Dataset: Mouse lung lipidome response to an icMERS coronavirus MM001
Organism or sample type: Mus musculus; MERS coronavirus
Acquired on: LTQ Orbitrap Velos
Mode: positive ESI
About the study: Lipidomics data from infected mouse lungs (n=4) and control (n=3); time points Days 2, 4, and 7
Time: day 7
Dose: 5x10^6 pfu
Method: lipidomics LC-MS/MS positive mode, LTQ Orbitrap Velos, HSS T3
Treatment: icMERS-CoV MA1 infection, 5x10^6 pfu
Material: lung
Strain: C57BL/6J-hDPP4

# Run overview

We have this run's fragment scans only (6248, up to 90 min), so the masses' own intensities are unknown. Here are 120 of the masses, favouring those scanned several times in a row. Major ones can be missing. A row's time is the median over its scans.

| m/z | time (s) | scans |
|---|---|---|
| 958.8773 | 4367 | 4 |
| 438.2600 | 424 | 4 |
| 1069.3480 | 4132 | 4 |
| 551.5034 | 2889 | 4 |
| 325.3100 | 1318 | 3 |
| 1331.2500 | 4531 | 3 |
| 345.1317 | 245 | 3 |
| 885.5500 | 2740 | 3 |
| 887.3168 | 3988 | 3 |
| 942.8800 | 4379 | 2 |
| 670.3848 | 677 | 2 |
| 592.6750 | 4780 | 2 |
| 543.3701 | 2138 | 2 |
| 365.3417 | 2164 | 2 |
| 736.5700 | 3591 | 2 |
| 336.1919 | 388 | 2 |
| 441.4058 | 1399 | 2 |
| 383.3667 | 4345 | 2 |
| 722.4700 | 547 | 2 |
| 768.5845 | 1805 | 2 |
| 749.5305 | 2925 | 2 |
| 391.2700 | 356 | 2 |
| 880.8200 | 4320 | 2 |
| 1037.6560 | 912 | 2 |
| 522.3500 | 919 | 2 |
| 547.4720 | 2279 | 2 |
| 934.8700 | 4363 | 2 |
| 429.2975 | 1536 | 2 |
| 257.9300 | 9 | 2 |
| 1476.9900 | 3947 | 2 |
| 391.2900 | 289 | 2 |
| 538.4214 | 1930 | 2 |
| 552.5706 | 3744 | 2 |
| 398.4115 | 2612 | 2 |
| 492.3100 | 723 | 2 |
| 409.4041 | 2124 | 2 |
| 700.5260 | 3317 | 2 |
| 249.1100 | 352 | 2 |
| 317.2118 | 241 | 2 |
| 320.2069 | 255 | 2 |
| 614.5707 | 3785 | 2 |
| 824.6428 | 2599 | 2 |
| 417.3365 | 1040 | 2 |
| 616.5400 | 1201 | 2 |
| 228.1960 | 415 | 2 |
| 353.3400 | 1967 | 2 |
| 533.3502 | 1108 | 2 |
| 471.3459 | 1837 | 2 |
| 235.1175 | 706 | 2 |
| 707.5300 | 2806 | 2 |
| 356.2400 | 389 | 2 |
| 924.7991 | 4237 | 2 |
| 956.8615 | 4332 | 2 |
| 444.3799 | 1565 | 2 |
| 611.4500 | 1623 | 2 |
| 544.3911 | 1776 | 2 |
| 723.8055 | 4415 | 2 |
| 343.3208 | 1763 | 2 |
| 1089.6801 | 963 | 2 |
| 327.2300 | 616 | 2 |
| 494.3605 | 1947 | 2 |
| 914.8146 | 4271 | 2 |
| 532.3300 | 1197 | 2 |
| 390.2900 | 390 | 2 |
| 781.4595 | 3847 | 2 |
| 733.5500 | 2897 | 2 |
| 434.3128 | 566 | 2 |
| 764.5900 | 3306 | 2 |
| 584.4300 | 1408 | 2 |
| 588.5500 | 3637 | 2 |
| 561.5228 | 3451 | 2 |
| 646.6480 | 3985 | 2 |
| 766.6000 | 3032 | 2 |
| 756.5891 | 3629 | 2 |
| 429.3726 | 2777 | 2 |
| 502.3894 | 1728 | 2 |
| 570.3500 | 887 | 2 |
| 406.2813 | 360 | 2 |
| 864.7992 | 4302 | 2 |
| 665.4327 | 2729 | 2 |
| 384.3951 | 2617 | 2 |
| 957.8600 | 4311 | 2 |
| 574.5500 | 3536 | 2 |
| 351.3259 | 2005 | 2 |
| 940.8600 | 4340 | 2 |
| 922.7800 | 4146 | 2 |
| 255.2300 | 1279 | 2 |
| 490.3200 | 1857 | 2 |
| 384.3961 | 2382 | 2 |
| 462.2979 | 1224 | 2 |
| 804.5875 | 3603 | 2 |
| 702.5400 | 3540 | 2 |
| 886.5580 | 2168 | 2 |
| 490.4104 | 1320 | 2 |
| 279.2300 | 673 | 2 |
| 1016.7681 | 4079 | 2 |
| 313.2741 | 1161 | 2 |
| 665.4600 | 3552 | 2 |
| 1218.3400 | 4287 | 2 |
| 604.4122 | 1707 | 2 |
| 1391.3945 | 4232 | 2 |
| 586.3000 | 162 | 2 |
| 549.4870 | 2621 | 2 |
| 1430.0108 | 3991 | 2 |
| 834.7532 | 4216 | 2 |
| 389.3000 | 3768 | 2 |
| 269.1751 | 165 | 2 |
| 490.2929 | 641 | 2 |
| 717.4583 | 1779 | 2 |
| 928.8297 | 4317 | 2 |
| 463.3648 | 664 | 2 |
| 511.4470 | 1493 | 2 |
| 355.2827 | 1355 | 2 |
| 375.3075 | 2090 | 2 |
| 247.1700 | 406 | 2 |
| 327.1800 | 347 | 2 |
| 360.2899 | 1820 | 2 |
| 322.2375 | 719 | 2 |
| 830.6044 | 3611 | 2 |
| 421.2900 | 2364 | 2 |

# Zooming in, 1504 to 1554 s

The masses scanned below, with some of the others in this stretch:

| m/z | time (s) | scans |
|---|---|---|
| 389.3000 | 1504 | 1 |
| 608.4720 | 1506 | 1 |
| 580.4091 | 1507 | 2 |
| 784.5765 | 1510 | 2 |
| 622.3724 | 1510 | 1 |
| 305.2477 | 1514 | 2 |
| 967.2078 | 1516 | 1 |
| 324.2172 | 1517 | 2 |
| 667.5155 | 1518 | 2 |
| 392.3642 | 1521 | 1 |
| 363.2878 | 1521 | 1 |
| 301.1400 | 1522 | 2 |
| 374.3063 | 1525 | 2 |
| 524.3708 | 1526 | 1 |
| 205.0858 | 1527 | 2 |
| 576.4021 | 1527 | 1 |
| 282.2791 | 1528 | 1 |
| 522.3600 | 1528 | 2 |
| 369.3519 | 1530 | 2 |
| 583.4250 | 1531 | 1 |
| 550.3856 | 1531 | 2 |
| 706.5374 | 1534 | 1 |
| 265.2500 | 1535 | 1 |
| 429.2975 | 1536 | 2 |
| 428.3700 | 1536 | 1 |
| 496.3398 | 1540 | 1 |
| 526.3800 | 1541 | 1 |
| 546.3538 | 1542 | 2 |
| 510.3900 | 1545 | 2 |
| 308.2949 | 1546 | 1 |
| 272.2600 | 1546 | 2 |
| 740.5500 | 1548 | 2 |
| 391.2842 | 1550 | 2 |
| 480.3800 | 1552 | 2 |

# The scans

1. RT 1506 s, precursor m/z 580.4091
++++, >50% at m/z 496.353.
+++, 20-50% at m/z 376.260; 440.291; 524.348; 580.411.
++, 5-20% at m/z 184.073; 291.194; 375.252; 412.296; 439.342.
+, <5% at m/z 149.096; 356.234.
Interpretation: Best ion formula, uncertain: C35H54N3O4+.
Peaks:
580.411: precursor
524.348: C31H46N3O4+ (C4H8 lost)
496.353: C30H46N3O3+ (C5H8O lost)
440.291: C26H38N3O3+ (C9H16O lost)
412.296: C25H38N3O2+ (C10H16O2 lost)
376.260: C21H34N3O3+
375.252: C23H35O4+
291.194: C18H27O3+

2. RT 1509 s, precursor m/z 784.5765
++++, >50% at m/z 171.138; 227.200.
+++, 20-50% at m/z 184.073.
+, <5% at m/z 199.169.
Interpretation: [M+NH4]+ of C40H78O13; probably CCCCCCCCCCCC(=O)OCCOCCOCCOCCOCCOCCOCCOCCOCCOCCOC(=O)CCCCCCC or a near isomer. Class: Glycerolipids.
Peaks:
227.200: C14H27O2+
171.138: C10H19O2+

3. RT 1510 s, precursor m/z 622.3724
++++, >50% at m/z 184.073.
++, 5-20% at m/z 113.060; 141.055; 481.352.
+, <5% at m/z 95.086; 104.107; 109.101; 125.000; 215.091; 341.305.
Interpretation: Composition C30H57NO10P+; not identified further. Class: Glycerophospholipids.
Peaks:
481.352: C28H49O6+ (C2H8NO4P lost)
341.305: C21H41O3+
184.073: C5H15NO4P+
141.055: C7H9O3+
113.060: C6H9O2+

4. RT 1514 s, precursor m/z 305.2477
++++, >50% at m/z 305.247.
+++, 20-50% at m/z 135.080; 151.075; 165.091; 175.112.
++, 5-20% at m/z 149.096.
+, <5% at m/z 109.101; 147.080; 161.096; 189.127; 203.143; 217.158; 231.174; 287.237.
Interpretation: Composition C20H33O2+; not identified further.
Peaks:
305.247: precursor
287.237: C20H31O+ (H2O lost)
231.174: C16H23O+ (C4H10O lost)
217.158: C15H21O+ (C5H12O lost)
203.143: C14H19O+ (C6H14O lost)
189.127: C13H17O+ (C7H16O lost)
175.112: C12H15O+ (C8H18O lost)
165.091: C10H13O2+ (C10H20 lost)
161.096: C11H13O+ (C9H20O lost)
151.075: C9H11O2+ (C11H22 lost)
149.096: C10H13O+ (C10H20O lost)
147.080: C10H11O+ (C10H22O lost)
135.080: C9H11O+ (C11H22O lost)
109.101: C8H13+ (C12H20O2 lost)

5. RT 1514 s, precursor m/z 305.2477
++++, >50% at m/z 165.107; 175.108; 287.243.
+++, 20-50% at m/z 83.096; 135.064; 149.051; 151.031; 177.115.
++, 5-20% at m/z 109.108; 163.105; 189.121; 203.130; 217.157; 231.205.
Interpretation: Best ion formula, uncertain: C20H33O2+. Much of the strong signal is not assigned to this ion.

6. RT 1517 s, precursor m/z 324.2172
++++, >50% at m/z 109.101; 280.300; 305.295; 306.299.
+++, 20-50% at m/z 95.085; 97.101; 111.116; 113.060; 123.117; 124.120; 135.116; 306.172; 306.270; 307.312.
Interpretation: Best ion formula, uncertain: C18H30NO4+.

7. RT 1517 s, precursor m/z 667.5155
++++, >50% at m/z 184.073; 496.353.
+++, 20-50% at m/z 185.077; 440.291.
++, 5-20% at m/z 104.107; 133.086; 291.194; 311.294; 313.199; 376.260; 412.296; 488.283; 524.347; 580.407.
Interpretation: By mass alone: 104.107 C5H14NO+.

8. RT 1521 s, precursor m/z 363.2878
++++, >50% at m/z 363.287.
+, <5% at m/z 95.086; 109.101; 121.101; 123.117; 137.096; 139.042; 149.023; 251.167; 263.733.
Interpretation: By mass alone: 123.117 C9H15+, 121.101 C9H13+, 109.101 C8H13+, 95.086 C7H11+.

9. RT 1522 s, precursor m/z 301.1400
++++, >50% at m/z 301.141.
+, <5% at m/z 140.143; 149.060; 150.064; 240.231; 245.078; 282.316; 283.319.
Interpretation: Composition C16H22NaO4+; not identified further.

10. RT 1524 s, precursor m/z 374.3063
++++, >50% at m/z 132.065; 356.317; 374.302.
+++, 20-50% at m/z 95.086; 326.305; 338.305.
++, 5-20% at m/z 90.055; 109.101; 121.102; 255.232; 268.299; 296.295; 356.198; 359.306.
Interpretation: Mass differences fit CH4S to 326.305. By mass alone: 132.065 C5H10NO3+, 121.102 C9H13+, 109.101 C8H13+, 95.086 C7H11+, 90.055 C3H8NO2+.

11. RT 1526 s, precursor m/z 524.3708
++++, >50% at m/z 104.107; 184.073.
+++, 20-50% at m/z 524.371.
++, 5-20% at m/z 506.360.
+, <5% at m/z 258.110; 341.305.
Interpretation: Lipid: LPC 18:0 (C26H54NO7P, [M+H]+).
Peaks:
524.371: precursor
506.360: C26H53NO6P+ (H2O lost)
184.073: C5H15NO4P+
104.107: C5H14NO+

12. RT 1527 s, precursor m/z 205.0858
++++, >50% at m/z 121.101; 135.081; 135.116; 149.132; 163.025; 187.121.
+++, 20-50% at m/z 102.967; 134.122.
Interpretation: Best ion formula, uncertain: C12H13O3+. This spectrum alone may not be enough to confirm it.

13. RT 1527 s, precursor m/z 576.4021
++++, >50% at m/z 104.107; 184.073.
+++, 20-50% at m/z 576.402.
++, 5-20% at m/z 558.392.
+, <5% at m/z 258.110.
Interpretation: Fragments are those of a lysophosphatidylcholine. Mass fits LPC 22:2, C30H58NO7P, as [M+H]+.
Peaks:
576.402: precursor
558.392: C30H57NO6P+ (H2O lost)
184.073: C5H15NO4P+
104.107: C5H14NO+

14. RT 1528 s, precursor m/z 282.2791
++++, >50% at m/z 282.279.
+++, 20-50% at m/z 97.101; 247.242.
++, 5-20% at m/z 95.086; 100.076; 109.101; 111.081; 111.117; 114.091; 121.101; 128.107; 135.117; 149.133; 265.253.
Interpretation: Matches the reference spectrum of FA 18:1 amide: C18H35NO, ion [M+H]+. The chain is known only by its carbons and double bonds. Compound class: fatty acid amide.
Peaks:
282.279: precursor
265.253: C18H33O+ (NH3 lost)
247.242: C18H31+ (H2O + NH3 lost)
149.133: C11H17+
135.117: C10H15+
128.107: C7H14NO+ (C11H22 lost)
121.101: C9H13+
114.091: C6H12NO+ (C12H24 lost)
111.117: C8H15+ (C10H21NO lost)
111.081: C7H11O+ (C11H25N lost)
109.101: C8H13+ (C10H23NO lost)
100.076: C5H10NO+ (C13H26 lost)
97.101: C7H13+ (C11H23NO lost)
95.086: C7H11+ (C11H25NO lost)

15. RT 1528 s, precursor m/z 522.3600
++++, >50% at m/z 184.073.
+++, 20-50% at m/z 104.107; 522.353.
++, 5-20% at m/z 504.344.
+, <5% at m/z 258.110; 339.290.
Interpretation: Composition C26H53NO7P+; not identified further. Class: Glycerophospholipids.
Peaks:
522.353: precursor
504.344: C26H51NO6P+ (H2O lost)
184.073: C5H15NO4P+
104.107: C5H14NO+

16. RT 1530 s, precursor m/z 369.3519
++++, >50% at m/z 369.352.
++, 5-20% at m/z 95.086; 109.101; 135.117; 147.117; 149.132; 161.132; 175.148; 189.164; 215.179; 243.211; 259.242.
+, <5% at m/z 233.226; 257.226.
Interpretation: Composition C27H45+; not identified further. Class: Steroids and steroid derivatives. Possibly formed in the source.
Peaks:
369.352: precursor
259.242: C19H31+ (C8H14 lost)
257.226: C19H29+ (C8H16 lost)
243.211: C18H27+ (C9H18 lost)
233.226: C17H29+ (C10H16 lost)
215.179: C16H23+ (C11H22 lost)
189.164: C14H21+ (C13H24 lost)
175.148: C13H19+ (C14H26 lost)
161.132: C12H17+
149.132: C11H17+
147.117: C11H15+
135.117: C10H15+
109.101: C8H13+
95.086: C7H11+

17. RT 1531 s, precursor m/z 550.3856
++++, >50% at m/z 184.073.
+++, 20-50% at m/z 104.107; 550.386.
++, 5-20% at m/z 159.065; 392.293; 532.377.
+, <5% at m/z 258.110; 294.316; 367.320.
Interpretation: [M+H]+ of LPC 20:1, C28H56NO7P (rule-based lipid annotation).
Peaks:
550.386: precursor
532.377: C28H55NO6P+ (H2O lost)
392.293: C20H43NO4P+ (C8H14O3 lost)
184.073: C5H15NO4P+
159.065: C7H11O4+
104.107: C5H14NO+

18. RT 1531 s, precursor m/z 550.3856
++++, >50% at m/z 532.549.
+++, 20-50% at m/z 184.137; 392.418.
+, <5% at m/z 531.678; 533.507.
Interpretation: Best ion formula, uncertain: C28H57NO7P+. Much of the strong signal is not assigned to this ion.

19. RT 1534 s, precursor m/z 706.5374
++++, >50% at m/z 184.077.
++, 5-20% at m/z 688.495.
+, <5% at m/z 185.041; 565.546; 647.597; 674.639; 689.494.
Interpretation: Lipid PC 30:0 (C38H76NO8P, [M+H]+); chains and positions are not fixed.
Peaks:
184.077: C12H10NO+

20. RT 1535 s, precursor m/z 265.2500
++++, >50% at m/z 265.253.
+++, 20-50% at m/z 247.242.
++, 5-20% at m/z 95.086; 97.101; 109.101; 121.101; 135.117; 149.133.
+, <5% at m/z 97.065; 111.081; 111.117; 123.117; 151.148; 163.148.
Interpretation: Composition C18H33O+; not identified further. Class: Fatty Acyls.
Peaks:
265.253: precursor
247.242: C18H31+ (H2O lost)
163.148: C12H19+ (C6H14O lost)
151.148: C11H19+ (C7H14O lost)
149.133: C11H17+ (C7H16O lost)
135.117: C10H15+ (C8H18O lost)
123.117: C9H15+ (C9H18O lost)
121.101: C9H13+ (C9H20O lost)
111.117: C8H15+ (C10H18O lost)
111.081: C7H11O+ (C11H22 lost)
109.101: C8H13+ (C10H20O lost)
97.101: C7H13+ (C11H20O lost)
97.065: C6H9O+ (C12H24 lost)
95.086: C7H11+ (C11H22O lost)

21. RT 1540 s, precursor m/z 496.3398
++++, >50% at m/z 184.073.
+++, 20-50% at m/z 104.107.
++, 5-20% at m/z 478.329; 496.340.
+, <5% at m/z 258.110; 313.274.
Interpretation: Lipid: LPC 16:0 (C24H50NO7P, [M+H]+). Branching and the place of the chain on the backbone are not determined.
Peaks:
496.340: precursor
478.329: C24H49NO6P+ (H2O lost)
184.073: C5H15NO4P+
104.107: C5H14NO+

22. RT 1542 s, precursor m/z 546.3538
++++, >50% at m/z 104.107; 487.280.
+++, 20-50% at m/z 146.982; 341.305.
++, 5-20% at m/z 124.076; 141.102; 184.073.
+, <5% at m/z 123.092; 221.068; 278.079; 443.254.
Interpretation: [M+Na]+ of LPC 18:0, C26H54NO7P; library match, given at the level the spectrum supports. Compound class: lysophosphatidylcholine.
Peaks:
487.280: C23H45NaO7P+ (C3H9N lost)
443.254: C21H41NaO6P+ (C5H13NO lost)
341.305: C21H41O3+
146.982: C2H5NaO4P+
104.107: C5H14NO+

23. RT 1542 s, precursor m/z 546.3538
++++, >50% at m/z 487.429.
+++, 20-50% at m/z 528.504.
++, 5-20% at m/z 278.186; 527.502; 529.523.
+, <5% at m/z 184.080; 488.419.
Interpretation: Best ion formula, uncertain: C26H54NNaO7P+. Much of the strong signal is not assigned to this ion.

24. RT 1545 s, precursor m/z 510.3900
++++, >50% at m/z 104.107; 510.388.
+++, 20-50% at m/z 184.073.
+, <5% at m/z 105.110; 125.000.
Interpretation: [M+H]+ of LPC O-18:0, C26H56NO6P; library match, given at the level the spectrum supports. (ether lysophosphatidylcholine).
Peaks:
510.388: precursor
184.073: C5H15NO4P+
125.000: C2H6O4P+
104.107: C5H14NO+

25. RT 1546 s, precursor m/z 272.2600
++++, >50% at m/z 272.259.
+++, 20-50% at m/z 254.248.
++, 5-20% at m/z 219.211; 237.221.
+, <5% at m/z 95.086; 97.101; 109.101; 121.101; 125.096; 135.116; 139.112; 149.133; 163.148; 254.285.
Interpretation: Best ion formula, uncertain: C16H34NO2+.
Peaks:
272.259: precursor
254.248: C16H32NO+ (H2O lost)
237.221: C16H29O+ (H2O + NH3 lost)
219.211: C16H27+ (2 H2O + NH3 lost)
149.133: C11H17+
139.112: C9H15O+
135.116: C10H15+
125.096: C8H13O+
121.101: C9H13+
109.101: C8H13+
97.101: C7H13+ (C9H21NO2 lost)
95.086: C7H11+

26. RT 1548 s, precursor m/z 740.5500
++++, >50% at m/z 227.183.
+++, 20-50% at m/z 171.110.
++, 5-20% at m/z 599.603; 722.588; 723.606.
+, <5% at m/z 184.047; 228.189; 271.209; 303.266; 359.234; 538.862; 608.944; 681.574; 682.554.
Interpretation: Composition C38H78NO12+; not identified further. A better scan would help confirm this. Much of the strong signal is not assigned to this ion.

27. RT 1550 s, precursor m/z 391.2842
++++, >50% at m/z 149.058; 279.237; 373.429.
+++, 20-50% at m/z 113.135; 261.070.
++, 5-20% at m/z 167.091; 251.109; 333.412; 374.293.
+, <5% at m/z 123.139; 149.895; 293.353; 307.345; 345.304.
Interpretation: Composition C24H39O4+; not identified further. A better scan would help confirm this. Much of the strong signal is not assigned to this ion.

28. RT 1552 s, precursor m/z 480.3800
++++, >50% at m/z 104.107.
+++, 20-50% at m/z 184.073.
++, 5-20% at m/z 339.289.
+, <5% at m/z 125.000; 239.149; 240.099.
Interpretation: [M+H]+ of C25H54NO5P; a weak lead is 2-hydroxyicosyl 2-(trimethylazaniumyl)ethyl phosphate, CCCCCCCCCCCCCCCCCCC(O)COP(=O)([O-])OCC[N+](C)(C)C or something close to it.
Peaks:
184.073: C5H15NO4P+
104.107: C5H14NO+
Chance of each structure:
2-hydroxyicosyl 2-(trimethylazaniumyl)ethyl phosphate, CCCCCCCCCCCCCCCCCCC(O)COP(=O)([O-])OCC[N+](C)(C)C as [M+H]+ (38%)
CCCCCCCCCCCCCCCCOCC(CP(=O)(O)OCC[N+](C)(C)C)OC as [M+H]+ (6%)
CCCCCCCCCCCCCCCCCC(CO)COP(=O)(O)OCC[N+](C)(C)C as [M+H]+ (5%)
CC(C)CCCCCCCCCCCCCCC(CO)COP(=O)(O)OCC[N+](C)(C)C as [M+H]+ (3%)
CCCCCCCCCCCCCCCCCC(COP(=O)([O-])OCC[N+](C)(C)C)OC as [M+H]+ (in silico) (3%)
other (45%)

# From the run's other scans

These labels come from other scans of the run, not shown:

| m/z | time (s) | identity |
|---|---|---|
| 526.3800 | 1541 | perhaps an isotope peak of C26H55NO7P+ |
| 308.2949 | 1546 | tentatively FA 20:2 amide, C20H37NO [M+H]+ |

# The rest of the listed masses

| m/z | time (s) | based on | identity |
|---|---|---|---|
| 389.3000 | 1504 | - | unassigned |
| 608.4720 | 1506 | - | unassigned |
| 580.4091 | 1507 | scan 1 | tentatively C35H54N3O4+ |
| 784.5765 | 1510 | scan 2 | likely CCCCCCCCCCCC(=O)OCCOCCOCCOCCOCCOCCOCCOCCOCCOCCOC(=O)CCCCCCC or an isomer, C40H78O13 [M+NH4]+, usually a lab contaminant |
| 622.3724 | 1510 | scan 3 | C30H57NO10P+ |
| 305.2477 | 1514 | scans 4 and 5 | C20H33O2+ |
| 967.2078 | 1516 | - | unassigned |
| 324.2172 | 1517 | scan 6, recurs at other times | tentatively C18H30NO4+ (perhaps background, or a peak's tail) |
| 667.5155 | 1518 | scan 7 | unassigned |
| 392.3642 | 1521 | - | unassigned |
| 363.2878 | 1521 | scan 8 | unassigned |
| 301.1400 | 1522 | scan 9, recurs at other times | probably C16H22NaO4+ (perhaps background, or a peak's tail) |
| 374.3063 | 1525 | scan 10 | unassigned |
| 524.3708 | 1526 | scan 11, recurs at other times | LPC 18:0, C26H54NO7P [M+H]+ (perhaps background, or a peak's tail) |
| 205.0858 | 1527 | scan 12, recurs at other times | tentatively C12H13O3+ (perhaps background, or a peak's tail) |
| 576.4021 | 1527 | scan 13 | LPC 22:2, C30H58NO7P [M+H]+ |
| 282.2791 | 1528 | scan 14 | putatively FA 18:1 amide, C18H35NO [M+H]+, usually a lab contaminant |
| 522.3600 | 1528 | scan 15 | C26H53NO7P+ |
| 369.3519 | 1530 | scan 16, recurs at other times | C27H45+ (perhaps background, or a peak's tail) |
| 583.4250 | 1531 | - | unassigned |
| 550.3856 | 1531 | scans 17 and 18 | LPC 20:1, C28H56NO7P [M+H]+ |
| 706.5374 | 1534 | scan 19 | PC 30:0, C38H76NO8P [M+H]+ |
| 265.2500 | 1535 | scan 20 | C18H33O+ |
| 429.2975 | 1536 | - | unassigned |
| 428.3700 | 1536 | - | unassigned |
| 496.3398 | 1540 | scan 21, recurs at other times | LPC 16:0, C24H50NO7P [M+H]+ (perhaps background, or a peak's tail) |
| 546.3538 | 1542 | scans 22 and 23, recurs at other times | putatively LPC 18:0, C26H54NO7P [M+Na]+ (perhaps background, or a peak's tail) |
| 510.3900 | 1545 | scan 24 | putatively LPC O-18:0, C26H56NO6P [M+H]+ |
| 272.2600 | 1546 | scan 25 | tentatively C16H34NO2+ |
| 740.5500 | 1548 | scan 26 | probably C38H78NO12+ (the spectrum may be mixed) |
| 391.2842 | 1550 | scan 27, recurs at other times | probably C24H39O4+ (the spectrum may be mixed) (perhaps background, or a peak's tail) |
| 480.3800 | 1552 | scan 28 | tentatively 2-hydroxyicosyl 2-(trimethylazaniumyl)ethyl phosphate or an isomer, C25H54NO5P [M+H]+ |